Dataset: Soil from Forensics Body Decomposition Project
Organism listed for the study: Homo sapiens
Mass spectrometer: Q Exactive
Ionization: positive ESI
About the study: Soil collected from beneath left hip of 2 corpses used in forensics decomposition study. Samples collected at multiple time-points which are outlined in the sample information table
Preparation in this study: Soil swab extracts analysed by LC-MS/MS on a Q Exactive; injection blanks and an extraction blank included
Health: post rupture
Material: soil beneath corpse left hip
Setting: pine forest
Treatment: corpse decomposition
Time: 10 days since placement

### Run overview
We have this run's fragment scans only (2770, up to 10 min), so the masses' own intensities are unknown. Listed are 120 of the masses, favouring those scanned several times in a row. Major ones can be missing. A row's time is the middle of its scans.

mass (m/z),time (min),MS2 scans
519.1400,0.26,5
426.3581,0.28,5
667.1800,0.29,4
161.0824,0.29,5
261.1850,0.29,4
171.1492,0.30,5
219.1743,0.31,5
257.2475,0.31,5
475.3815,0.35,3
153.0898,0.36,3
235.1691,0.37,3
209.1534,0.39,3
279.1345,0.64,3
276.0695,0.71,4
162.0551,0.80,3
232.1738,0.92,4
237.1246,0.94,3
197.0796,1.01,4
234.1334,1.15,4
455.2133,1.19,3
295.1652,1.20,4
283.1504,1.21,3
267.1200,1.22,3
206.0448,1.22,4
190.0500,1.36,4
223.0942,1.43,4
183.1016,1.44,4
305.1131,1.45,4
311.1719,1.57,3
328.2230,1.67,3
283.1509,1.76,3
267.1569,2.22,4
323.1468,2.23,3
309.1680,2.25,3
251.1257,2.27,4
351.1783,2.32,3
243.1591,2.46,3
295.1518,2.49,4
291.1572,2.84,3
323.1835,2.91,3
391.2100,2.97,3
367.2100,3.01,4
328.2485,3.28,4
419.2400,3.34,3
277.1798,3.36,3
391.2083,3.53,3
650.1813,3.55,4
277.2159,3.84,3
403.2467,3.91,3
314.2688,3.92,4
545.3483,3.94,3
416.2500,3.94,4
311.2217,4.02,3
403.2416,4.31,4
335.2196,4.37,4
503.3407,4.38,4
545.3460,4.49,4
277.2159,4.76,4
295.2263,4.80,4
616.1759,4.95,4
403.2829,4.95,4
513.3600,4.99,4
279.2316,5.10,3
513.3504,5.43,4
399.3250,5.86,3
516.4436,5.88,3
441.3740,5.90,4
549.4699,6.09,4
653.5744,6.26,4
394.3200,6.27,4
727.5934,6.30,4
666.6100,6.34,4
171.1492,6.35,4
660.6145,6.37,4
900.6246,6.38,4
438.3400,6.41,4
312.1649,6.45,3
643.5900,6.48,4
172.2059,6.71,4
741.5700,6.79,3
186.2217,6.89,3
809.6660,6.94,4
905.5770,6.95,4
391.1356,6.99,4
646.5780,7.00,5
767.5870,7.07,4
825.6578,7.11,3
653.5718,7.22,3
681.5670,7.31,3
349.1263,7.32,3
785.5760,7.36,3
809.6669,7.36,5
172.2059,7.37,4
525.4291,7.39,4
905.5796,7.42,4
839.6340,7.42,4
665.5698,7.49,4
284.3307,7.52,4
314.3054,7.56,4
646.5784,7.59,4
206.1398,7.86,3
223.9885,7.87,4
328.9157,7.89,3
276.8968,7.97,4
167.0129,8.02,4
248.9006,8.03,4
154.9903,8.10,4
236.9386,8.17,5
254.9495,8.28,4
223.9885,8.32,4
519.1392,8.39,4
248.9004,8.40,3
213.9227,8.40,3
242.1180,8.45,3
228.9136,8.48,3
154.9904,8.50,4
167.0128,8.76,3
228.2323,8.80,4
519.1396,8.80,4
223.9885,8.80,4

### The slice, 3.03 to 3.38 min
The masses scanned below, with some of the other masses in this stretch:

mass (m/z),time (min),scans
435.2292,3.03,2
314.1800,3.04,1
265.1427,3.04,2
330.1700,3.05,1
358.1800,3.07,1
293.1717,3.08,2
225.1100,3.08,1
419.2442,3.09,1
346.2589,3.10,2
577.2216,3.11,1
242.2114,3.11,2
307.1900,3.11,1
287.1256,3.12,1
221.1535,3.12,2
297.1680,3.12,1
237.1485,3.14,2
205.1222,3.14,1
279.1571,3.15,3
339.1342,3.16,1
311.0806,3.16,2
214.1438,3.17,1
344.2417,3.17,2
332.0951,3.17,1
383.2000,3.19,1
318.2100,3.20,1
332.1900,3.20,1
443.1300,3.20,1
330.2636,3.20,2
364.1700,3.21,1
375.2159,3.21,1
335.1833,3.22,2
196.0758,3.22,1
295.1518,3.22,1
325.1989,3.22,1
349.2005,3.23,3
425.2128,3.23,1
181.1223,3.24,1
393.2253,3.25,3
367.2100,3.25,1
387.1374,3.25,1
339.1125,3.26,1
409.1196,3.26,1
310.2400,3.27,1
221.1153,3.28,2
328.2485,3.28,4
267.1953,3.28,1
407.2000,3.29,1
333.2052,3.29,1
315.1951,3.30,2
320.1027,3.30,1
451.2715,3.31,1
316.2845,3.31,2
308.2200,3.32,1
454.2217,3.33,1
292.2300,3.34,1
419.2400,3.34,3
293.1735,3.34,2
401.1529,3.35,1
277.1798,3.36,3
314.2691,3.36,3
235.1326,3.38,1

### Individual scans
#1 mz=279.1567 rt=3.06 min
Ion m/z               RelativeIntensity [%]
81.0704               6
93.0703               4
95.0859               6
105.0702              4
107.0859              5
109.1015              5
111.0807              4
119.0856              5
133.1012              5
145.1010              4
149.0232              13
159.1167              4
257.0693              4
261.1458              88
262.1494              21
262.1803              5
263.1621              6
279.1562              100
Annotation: Best ion formula, uncertain: C14H24NaO4+.
Peak formulas, by exact mass:
81.0704: C6H9+
93.0703: C7H9+
95.0859: C7H11+
105.0702: C8H9+
107.0859: C8H11+
109.1015: C8H13+
111.0807: C7H11O+
119.0856: C9H11+
261.1458: C14H22NaO3+ (loss of H2O)
279.1562: precursor

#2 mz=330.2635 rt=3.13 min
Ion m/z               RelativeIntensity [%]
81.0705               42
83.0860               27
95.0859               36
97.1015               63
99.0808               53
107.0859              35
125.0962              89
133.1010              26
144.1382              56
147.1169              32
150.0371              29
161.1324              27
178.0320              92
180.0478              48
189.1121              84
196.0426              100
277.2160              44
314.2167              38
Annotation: Best ion formula, uncertain: C18H36NO4+.
Peak formulas, by exact mass:
81.0705: C6H9+
83.0860: C6H11+
95.0859: C7H11+
97.1015: C7H13+
99.0808: C6H11O+
107.0859: C8H11+
125.0962: C8H13O+
161.1324: C12H17+
189.1121: C9H17O4+
277.2160: C18H29O2+ (loss of 2 H2O + NH3)

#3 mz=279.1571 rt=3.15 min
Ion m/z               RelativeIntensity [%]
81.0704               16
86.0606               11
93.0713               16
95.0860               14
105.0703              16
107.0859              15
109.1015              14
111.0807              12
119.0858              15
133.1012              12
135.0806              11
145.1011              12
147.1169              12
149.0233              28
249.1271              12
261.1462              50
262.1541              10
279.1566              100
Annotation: Losses from the precursor: H2O to 261.1462. Low-mass fragments fit 109.1015 C8H13+, 107.0859 C8H11+, 95.0860 C7H11+, 86.0606 C4H8NO+, 81.0704 C6H9+.

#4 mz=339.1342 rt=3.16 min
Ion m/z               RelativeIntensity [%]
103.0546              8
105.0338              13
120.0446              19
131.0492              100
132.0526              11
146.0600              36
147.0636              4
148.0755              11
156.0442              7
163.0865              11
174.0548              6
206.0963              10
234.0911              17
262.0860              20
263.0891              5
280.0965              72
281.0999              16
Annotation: C19H19N2O4+; most likely C19H18N2O4 as [M+H]+. No structure assigned.
Peak formulas, by exact mass:
103.0546: C8H7+
105.0338: C7H5O+
120.0446: C7H6NO+
131.0492: C9H7O+
146.0600: C9H8NO+
148.0755: C9H10NO+
156.0442: C10H6NO+
163.0865: C9H11N2O+
174.0548: C10H8NO2+
206.0963: C15H12N+
234.0911: C16H12NO+
262.0860: C17H12NO2+ (loss of C2H7NO2)
280.0965: C17H14NO3+ (loss of C2H5NO)

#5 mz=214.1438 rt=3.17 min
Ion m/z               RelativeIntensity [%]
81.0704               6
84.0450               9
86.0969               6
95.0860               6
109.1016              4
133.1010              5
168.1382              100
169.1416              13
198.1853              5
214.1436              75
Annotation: Composition C11H20NO3+; not identified further.
Peak formulas, by exact mass:
81.0704: C6H9+
84.0450: C4H6NO+
86.0969: C5H12N+
95.0860: C7H11+
109.1016: C8H13+
168.1382: C10H18NO+ (loss of CH2O2)
214.1436: precursor

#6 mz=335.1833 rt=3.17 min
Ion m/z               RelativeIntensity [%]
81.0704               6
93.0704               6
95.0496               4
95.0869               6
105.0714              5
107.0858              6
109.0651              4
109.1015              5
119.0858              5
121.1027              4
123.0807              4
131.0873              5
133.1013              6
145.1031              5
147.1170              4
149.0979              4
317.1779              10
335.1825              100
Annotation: Low-mass fragments fit 119.0858 C9H11+, 109.1015 C8H13+, 107.0858 C8H11+, 93.0704 C7H9+, 81.0704 C6H9+.

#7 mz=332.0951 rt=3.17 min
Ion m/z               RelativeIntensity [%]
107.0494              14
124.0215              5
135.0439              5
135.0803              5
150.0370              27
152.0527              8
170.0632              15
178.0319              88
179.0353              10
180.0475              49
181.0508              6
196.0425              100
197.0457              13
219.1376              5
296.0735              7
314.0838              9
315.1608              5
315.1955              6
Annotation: C17H18NO4S+; most likely C17H17NO4S as [M+H]+. No structure assigned.
Candidates for C17H17NO4S [M+H]+, with the chance of each:
19% O=C1C(O)C(c2ccc(O)cc2)Sc2ccccc2N1CCO (in silico)
3% O=C1C(O)C(c2ccccc2O)Sc2ccccc2N1CCO (in silico)
78% none of these
Peak formulas, by exact mass:
107.0494: C7H7O+
124.0215: C6H6NS+
135.0439: C8H7O2+
135.0803: C9H11O+
150.0370: C8H8NS+
152.0527: C8H10NS+
170.0632: C8H12NOS+
178.0319: C9H8NOS+
180.0475: C9H10NOS+
196.0425: C9H10NO2S+
296.0735: C17H14NO2S+ (loss of 2 H2O)
314.0838: C17H16NO3S+ (loss of H2O)

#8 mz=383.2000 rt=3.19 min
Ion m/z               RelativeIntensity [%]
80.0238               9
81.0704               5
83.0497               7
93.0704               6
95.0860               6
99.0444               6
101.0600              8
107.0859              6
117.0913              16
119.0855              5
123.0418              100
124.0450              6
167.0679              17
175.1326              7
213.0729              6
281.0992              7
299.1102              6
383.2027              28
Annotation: Low-mass fragments fit 119.0855 C9H11+, 107.0859 C8H11+, 95.0860 C7H11+, 93.0704 C7H9+, 83.0497 C5H7O+, 81.0704 C6H9+, 80.0238 C3H2N3+.

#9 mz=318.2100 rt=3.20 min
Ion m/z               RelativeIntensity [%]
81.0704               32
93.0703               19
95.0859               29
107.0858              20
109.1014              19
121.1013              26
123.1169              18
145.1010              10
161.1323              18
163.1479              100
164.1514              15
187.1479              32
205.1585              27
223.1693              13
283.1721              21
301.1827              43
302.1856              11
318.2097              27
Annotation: C16H32NO3S+; most likely C16H28O3S as [M+NH4]+. No structure assigned.
Peak formulas, by exact mass:
81.0704: C6H9+
93.0703: C7H9+
95.0859: C7H11+
107.0858: C8H11+
109.1014: C8H13+
123.1169: C9H15+
161.1323: C12H17+
163.1479: C12H19+
187.1479: C14H19+
205.1585: C14H21O+
223.1693: C14H23O2+
283.1721: C16H27O2S+ (loss of H2O + NH3)
301.1827: C16H29O3S+ (loss of NH3)
318.2097: precursor

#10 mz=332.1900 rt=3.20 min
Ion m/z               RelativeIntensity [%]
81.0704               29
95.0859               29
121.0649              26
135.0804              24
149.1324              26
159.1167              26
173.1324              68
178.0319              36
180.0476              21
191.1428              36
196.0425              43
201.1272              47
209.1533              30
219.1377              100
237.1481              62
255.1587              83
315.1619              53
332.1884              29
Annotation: Composition C16H30NO4S+; not identified further.
Peak formulas, by exact mass:
81.0704: C6H9+
95.0859: C7H11+
121.0649: C8H9O+
135.0804: C9H11O+
149.1324: C11H17+
173.1324: C13H17+
178.0319: C9H8NOS+
180.0476: C9H10NOS+
191.1428: C13H19O+
201.1272: C14H17O+
209.1533: C13H21O2+
219.1377: C14H19O2+
237.1481: C14H21O3+
255.1587: C14H23O4+ (loss of C2H7NS)
315.1619: C16H27O4S+ (loss of NH3)
332.1884: precursor

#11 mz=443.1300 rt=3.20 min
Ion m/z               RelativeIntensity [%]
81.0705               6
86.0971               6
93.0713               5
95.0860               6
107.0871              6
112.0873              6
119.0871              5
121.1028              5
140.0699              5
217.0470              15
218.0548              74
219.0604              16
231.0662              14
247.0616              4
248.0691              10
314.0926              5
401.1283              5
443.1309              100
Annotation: Best ion formula, uncertain: C21H24NaO9+.
Peak formulas, by exact mass:
81.0705: C6H9+
95.0860: C7H11+
217.0470: C10H10NaO4+
218.0548: C10H11NaO4+•
231.0662: C13H11O4+
247.0616: C13H11O5+
248.0691: C13H12O5+•
443.1309: precursor

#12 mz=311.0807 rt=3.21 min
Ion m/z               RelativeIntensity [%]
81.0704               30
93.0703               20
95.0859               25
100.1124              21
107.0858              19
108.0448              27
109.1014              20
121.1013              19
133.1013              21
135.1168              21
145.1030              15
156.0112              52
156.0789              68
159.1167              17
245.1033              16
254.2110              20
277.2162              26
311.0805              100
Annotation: Tentatively Sulfadimethoxine, COc1cc(NS(=O)(=O)c2ccc(N)cc2)nc(OC)n1 (C12H14N4O4S, [M+H]+).
Candidates for C12H14N4O4S [M+H]+, with the chance of each:
56% Sulfadimethoxine, COc1cc(NS(=O)(=O)c2ccc(N)cc2)nc(OC)n1
23% Sulfadoxine, COc1ncnc(NS(=O)(=O)c2ccc(N)cc2)c1OC
3% sulphamoprine, COc1cc(OC)nc(NS(=O)(=O)c2ccc(N)cc2)n1
18% none of these
Peak formulas, by exact mass:
81.0704: C6H9+
93.0703: C7H9+
95.0859: C7H11+
107.0858: C8H11+
108.0448: C6H6NO+
109.1014: C8H13+
156.0112: C6H6NO2S+
245.1033: C12H13N4O2+ (loss of H2O2S)
311.0805: precursor

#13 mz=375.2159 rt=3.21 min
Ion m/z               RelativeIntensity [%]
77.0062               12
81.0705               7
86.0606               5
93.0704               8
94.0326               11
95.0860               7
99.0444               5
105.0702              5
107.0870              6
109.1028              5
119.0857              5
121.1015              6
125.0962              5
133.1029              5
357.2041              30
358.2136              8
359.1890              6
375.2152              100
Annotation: Low-mass fragments fit 119.0857 C9H11+, 105.0702 C8H9+, 95.0860 C7H11+, 93.0704 C7H9+, 86.0606 C4H8NO+, 81.0705 C6H9+.

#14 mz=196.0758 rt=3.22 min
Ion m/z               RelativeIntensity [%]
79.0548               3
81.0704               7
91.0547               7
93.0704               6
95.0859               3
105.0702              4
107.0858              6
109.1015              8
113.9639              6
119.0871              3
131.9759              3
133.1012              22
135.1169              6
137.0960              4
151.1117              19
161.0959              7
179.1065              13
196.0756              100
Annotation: Low-mass fragments fit 81.0704 C6H9+, 79.0548 C6H7+.

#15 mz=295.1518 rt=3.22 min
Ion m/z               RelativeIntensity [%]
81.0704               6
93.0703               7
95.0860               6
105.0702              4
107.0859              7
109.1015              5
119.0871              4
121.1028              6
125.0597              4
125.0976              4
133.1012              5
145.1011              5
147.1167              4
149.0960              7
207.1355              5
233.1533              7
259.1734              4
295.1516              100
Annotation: Best ion formula, uncertain: C14H24NaO5+. A better scan would help confirm this.
Peak formulas, by exact mass:
81.0704: C6H9+
93.0703: C7H9+
95.0860: C7H11+
105.0702: C8H9+
107.0859: C8H11+
109.1015: C8H13+
125.0597: C7H9O2+
149.0960: C10H13O+
207.1355: C11H20NaO2+ (loss of C3H4O3)
233.1533: C13H22NaO2+ (loss of CH2O3)
295.1516: precursor

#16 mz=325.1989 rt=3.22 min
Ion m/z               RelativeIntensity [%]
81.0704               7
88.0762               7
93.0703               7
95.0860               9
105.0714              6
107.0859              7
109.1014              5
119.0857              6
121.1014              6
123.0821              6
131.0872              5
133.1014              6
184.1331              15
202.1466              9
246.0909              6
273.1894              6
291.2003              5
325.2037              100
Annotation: Best ion formula, uncertain: C18H29O5+. A better scan would help confirm this.

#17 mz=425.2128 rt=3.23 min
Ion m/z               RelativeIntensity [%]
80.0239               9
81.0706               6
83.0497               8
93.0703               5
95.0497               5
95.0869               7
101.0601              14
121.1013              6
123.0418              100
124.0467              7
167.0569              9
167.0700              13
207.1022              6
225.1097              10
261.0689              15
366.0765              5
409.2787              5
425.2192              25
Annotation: Low-mass fragments fit 95.0497 C6H7O+, 93.0703 C7H9+, 83.0497 C5H7O+, 81.0706 C6H9+, 80.0239 C3H2N3+.

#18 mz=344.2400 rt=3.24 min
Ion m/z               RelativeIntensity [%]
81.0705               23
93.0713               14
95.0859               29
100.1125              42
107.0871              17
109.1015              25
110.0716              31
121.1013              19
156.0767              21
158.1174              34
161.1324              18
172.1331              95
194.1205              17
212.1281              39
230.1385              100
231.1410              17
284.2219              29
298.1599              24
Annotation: Best ion formula, uncertain: C18H34NO5+. A better scan would help confirm this.
Peak formulas, by exact mass:
81.0705: C6H9+
95.0859: C7H11+
100.1125: C6H14N+
109.1015: C8H13+
158.1174: C8H16NO2+
161.1324: C12H17+
172.1331: C9H18NO2+
212.1281: C11H18NO3+
230.1385: C11H20NO4+
284.2219: C16H30NO3+ (loss of C2H4O2)

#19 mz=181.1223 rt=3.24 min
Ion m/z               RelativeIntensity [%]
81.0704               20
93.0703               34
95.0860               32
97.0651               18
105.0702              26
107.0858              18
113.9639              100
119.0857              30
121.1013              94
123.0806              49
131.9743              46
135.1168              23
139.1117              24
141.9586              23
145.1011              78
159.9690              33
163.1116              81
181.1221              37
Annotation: C11H17O2+; most likely C11H16O2 as [M+H]+. No structure assigned.
Peak formulas, by exact mass:
81.0704: C6H9+
93.0703: C7H9+ (loss of C4H8O2)
95.0860: C7H11+ (loss of C4H6O2)
97.0651: C6H9O+ (loss of C5H8O)
105.0702: C8H9+ (loss of C3H8O2)
107.0858: C8H11+ (loss of C3H6O2)
119.0857: C9H11+ (loss of C2H6O2)
123.0806: C8H11O+ (loss of C3H6O)
139.1117: C9H15O+ (loss of C2H2O)
163.1116: C11H15O+ (loss of H2O)
181.1221: precursor

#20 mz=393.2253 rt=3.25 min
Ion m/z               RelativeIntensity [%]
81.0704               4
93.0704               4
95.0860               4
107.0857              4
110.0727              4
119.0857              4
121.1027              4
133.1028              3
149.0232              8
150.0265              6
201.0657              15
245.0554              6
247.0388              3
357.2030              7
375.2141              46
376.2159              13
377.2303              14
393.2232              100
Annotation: Losses from the precursor: H2O to 375.2141. Low-mass fragments fit 119.0857 C9H11+, 107.0857 C8H11+, 95.0860 C7H11+, 93.0704 C7H9+, 81.0704 C6H9+.

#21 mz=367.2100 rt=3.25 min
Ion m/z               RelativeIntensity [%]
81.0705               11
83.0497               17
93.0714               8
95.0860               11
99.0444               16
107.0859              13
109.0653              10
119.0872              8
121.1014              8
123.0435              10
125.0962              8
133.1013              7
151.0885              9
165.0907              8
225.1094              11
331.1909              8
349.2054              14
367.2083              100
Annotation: Losses from the precursor: 2 H2O to 331.1909. Low-mass fragments fit 107.0859 C8H11+, 95.0860 C7H11+, 83.0497 C5H7O+, 81.0705 C6H9+.

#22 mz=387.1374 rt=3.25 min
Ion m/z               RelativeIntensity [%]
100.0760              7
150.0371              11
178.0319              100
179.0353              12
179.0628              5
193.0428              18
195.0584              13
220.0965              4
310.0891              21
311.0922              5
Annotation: Tentatively COc1ccc(C2Sc3ccccc3N(CCN)C(=O)C2OC(C)=O)cc1 (C20H22N2O4S, [M+H]+).
Candidates for C20H22N2O4S [M+H]+, with the chance of each:
67% COc1ccc(C2Sc3ccccc3N(CCN)C(=O)C2OC(C)=O)cc1
33% none of these
Peak formulas, by exact mass:
100.0760: C5H10NO+
150.0371: C8H8NS+
178.0319: C9H8NOS+
193.0428: C9H9N2OS+
195.0584: C9H11N2OS+
220.0965: C12H14NO3+
310.0891: C18H16NO2S+ (loss of C2H7NO2)

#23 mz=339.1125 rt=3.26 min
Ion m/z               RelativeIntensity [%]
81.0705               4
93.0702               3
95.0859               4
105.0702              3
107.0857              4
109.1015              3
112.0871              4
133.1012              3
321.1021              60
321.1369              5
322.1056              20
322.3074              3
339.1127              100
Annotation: Losses from the precursor: H2O to 321.1021. Low-mass fragments fit 107.0857 C8H11+, 95.0859 C7H11+, 81.0705 C6H9+.

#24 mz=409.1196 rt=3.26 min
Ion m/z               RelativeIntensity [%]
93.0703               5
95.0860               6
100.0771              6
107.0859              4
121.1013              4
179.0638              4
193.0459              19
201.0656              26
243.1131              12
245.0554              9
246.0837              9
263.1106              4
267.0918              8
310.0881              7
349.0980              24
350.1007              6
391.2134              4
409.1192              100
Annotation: Elutes with scan 22, and the two masses fit one molecule, C20H22N2O4S, as [M+H]+ there and [M+Na]+ here. Tentatively COc1ccc(C2Sc3ccccc3N(CCN)C(=O)C2OC(C)=O)cc1 (C20H22N2O4S, [M+Na]+). Class: Benzothiazepines. Another ion of the same compound would help confirm this.
Peak formulas, by exact mass:
93.0703: C7H9+
95.0860: C7H11+
107.0859: C8H11+
179.0638: C9H11N2S+
201.0656: C11H9N2O2+
246.0837: C13H14N2OS+•
263.1106: C15H19O2S+
349.0980: C18H18N2NaO2S+ (loss of C2H4O2)
409.1192: precursor

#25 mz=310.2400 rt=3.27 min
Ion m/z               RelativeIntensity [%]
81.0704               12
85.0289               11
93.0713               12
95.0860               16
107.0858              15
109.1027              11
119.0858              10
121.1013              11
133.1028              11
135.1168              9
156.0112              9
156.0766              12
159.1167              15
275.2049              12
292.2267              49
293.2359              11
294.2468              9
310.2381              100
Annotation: C18H32NO3+; most likely C18H31NO3 as [M+H]+. No structure assigned.
Peak formulas, by exact mass:
81.0704: C6H9+
85.0289: C4H5O2+
95.0860: C7H11+
107.0858: C8H11+
119.0858: C9H11+
292.2267: C18H30NO2+ (loss of H2O)
293.2359: C18H31NO2+•
310.2381: precursor

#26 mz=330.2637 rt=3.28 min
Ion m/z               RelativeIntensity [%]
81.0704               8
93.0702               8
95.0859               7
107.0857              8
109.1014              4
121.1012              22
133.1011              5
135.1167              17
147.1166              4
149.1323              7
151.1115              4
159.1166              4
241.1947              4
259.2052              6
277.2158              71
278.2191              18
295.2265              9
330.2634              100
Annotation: Level 3: related to the [M+NH4]+ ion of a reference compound, CC(CCC1(C)C(C)CCC2(CO)C(CO)=CCCC21)CC(=O)O, with -C2H2 (-26.0157 Da). 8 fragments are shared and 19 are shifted. Ion C18H36NO4+, neutral C18H32O4. Treat the relationship as a lead only.
Peak formulas, by exact mass:
81.0704: C6H9+
93.0702: C7H9+
95.0859: C7H11+
107.0857: C8H11+
109.1014: C8H13+
149.1323: C11H17+
151.1115: C10H15O+
241.1947: C18H25+
259.2052: C18H27O+
277.2158: C18H29O2+ (loss of 2 H2O + NH3)
295.2265: C18H31O3+ (loss of H2O + NH3)
330.2634: precursor

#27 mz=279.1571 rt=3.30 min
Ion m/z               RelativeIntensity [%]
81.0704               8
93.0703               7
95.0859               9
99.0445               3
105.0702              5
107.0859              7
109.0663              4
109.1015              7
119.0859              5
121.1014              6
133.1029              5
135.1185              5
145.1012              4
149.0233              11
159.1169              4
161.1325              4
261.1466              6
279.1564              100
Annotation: Losses from the precursor: H2O to 261.1466. Tentative formulas, best first: C16H23O4+ 0.50. Under C16H23O4+: fragments: 161.1325 C12H17+, 149.0233 C8H5O3+, 119.0859 C9H11+, 109.1015 C8H13+, 107.0859 C8H11+, 105.0702 C8H9+, 99.0445 C5H7O2+, 95.0859 C7H11+, 93.0703 C7H9+, 81.0704 C6H9+.

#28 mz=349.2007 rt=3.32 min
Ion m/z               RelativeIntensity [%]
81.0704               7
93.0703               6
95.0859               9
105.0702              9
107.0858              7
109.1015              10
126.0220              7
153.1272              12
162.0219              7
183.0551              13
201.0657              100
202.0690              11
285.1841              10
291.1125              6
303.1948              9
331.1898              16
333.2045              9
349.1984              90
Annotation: Losses from the precursor: H2O to 331.1898, CH2O2 + H2O to 285.1841. Low-mass fragments fit 109.1015 C8H13+, 107.0858 C8H11+, 105.0702 C8H9+, 95.0859 C7H11+, 93.0703 C7H9+, 81.0704 C6H9+.

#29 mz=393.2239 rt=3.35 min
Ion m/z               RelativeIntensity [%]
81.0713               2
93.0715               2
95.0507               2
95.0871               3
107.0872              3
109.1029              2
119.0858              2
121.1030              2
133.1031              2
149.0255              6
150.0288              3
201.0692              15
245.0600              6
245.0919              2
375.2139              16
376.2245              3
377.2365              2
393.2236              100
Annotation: Losses from the precursor: H2O to 375.2139. Low-mass fragments fit 119.0858 C9H11+.

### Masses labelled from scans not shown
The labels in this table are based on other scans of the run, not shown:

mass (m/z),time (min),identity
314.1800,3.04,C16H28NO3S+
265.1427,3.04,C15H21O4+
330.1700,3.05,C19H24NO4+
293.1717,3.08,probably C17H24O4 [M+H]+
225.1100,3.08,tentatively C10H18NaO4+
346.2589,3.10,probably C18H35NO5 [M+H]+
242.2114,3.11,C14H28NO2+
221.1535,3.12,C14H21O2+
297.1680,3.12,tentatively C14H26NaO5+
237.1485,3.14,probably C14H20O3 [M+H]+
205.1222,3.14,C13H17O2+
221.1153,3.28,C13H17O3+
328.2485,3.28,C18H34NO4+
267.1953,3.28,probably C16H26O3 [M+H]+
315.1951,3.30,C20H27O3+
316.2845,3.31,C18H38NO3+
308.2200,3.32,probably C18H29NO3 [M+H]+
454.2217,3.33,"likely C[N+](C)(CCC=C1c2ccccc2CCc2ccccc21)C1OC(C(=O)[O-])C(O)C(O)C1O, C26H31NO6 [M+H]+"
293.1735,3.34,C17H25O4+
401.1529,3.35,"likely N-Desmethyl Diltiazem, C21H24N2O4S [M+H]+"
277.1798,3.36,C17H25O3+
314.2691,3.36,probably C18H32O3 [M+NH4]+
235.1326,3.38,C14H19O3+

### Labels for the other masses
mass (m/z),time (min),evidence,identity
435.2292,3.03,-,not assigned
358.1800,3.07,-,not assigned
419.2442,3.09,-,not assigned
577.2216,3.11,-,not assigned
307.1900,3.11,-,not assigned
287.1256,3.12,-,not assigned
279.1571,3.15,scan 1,tentatively C14H24NaO4+
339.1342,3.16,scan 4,probably C19H18N2O4 [M+H]+
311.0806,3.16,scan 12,"tentatively Sulfadimethoxine, C12H14N4O4S [M+H]+, often an added standard"
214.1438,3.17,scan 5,C11H20NO3+
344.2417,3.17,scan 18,tentatively C18H34NO5+
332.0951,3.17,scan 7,probably C17H17NO4S [M+H]+
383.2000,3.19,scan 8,not assigned
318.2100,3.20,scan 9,probably C16H28O3S [M+NH4]+
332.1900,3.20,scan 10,C16H30NO4S+
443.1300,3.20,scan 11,tentatively C21H24NaO9+
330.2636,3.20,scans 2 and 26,probably C18H32O4 [M+NH4]+
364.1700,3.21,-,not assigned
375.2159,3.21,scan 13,not assigned
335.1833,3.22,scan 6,not assigned
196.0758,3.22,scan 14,not assigned
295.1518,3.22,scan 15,tentatively C14H24NaO5+
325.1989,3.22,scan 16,tentatively C18H29O5+
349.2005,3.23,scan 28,not assigned
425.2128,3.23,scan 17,not assigned
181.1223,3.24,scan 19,probably C11H16O2 [M+H]+
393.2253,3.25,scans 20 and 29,not assigned
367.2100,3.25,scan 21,not assigned
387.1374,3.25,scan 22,"tentatively COc1ccc(C2Sc3ccccc3N(CCN)C(=O)C2OC(C)=O)cc1, C20H22N2O4S [M+H]+"
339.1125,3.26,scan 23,not assigned
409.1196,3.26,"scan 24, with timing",probably [M+Na]+ of the molecule that gives 387.1374 (tentatively COc1ccc(C2Sc3ccccc3N(CCN)C(=O)C2OC(C)=O)cc1)
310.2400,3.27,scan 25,probably C18H31NO3 [M+H]+
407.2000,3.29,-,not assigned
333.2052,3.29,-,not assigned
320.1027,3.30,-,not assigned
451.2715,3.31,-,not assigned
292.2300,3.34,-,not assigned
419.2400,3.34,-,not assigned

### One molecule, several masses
- At 3.25 min, 2 masses probably come from one molecule, tentatively COc1ccc(C2Sc3ccccc3N(CCN)C(=O)C2OC(C)=O)cc1 (C20H22N2O4S): 387.1374 [M+H]+ and 409.1196 [M+Na]+.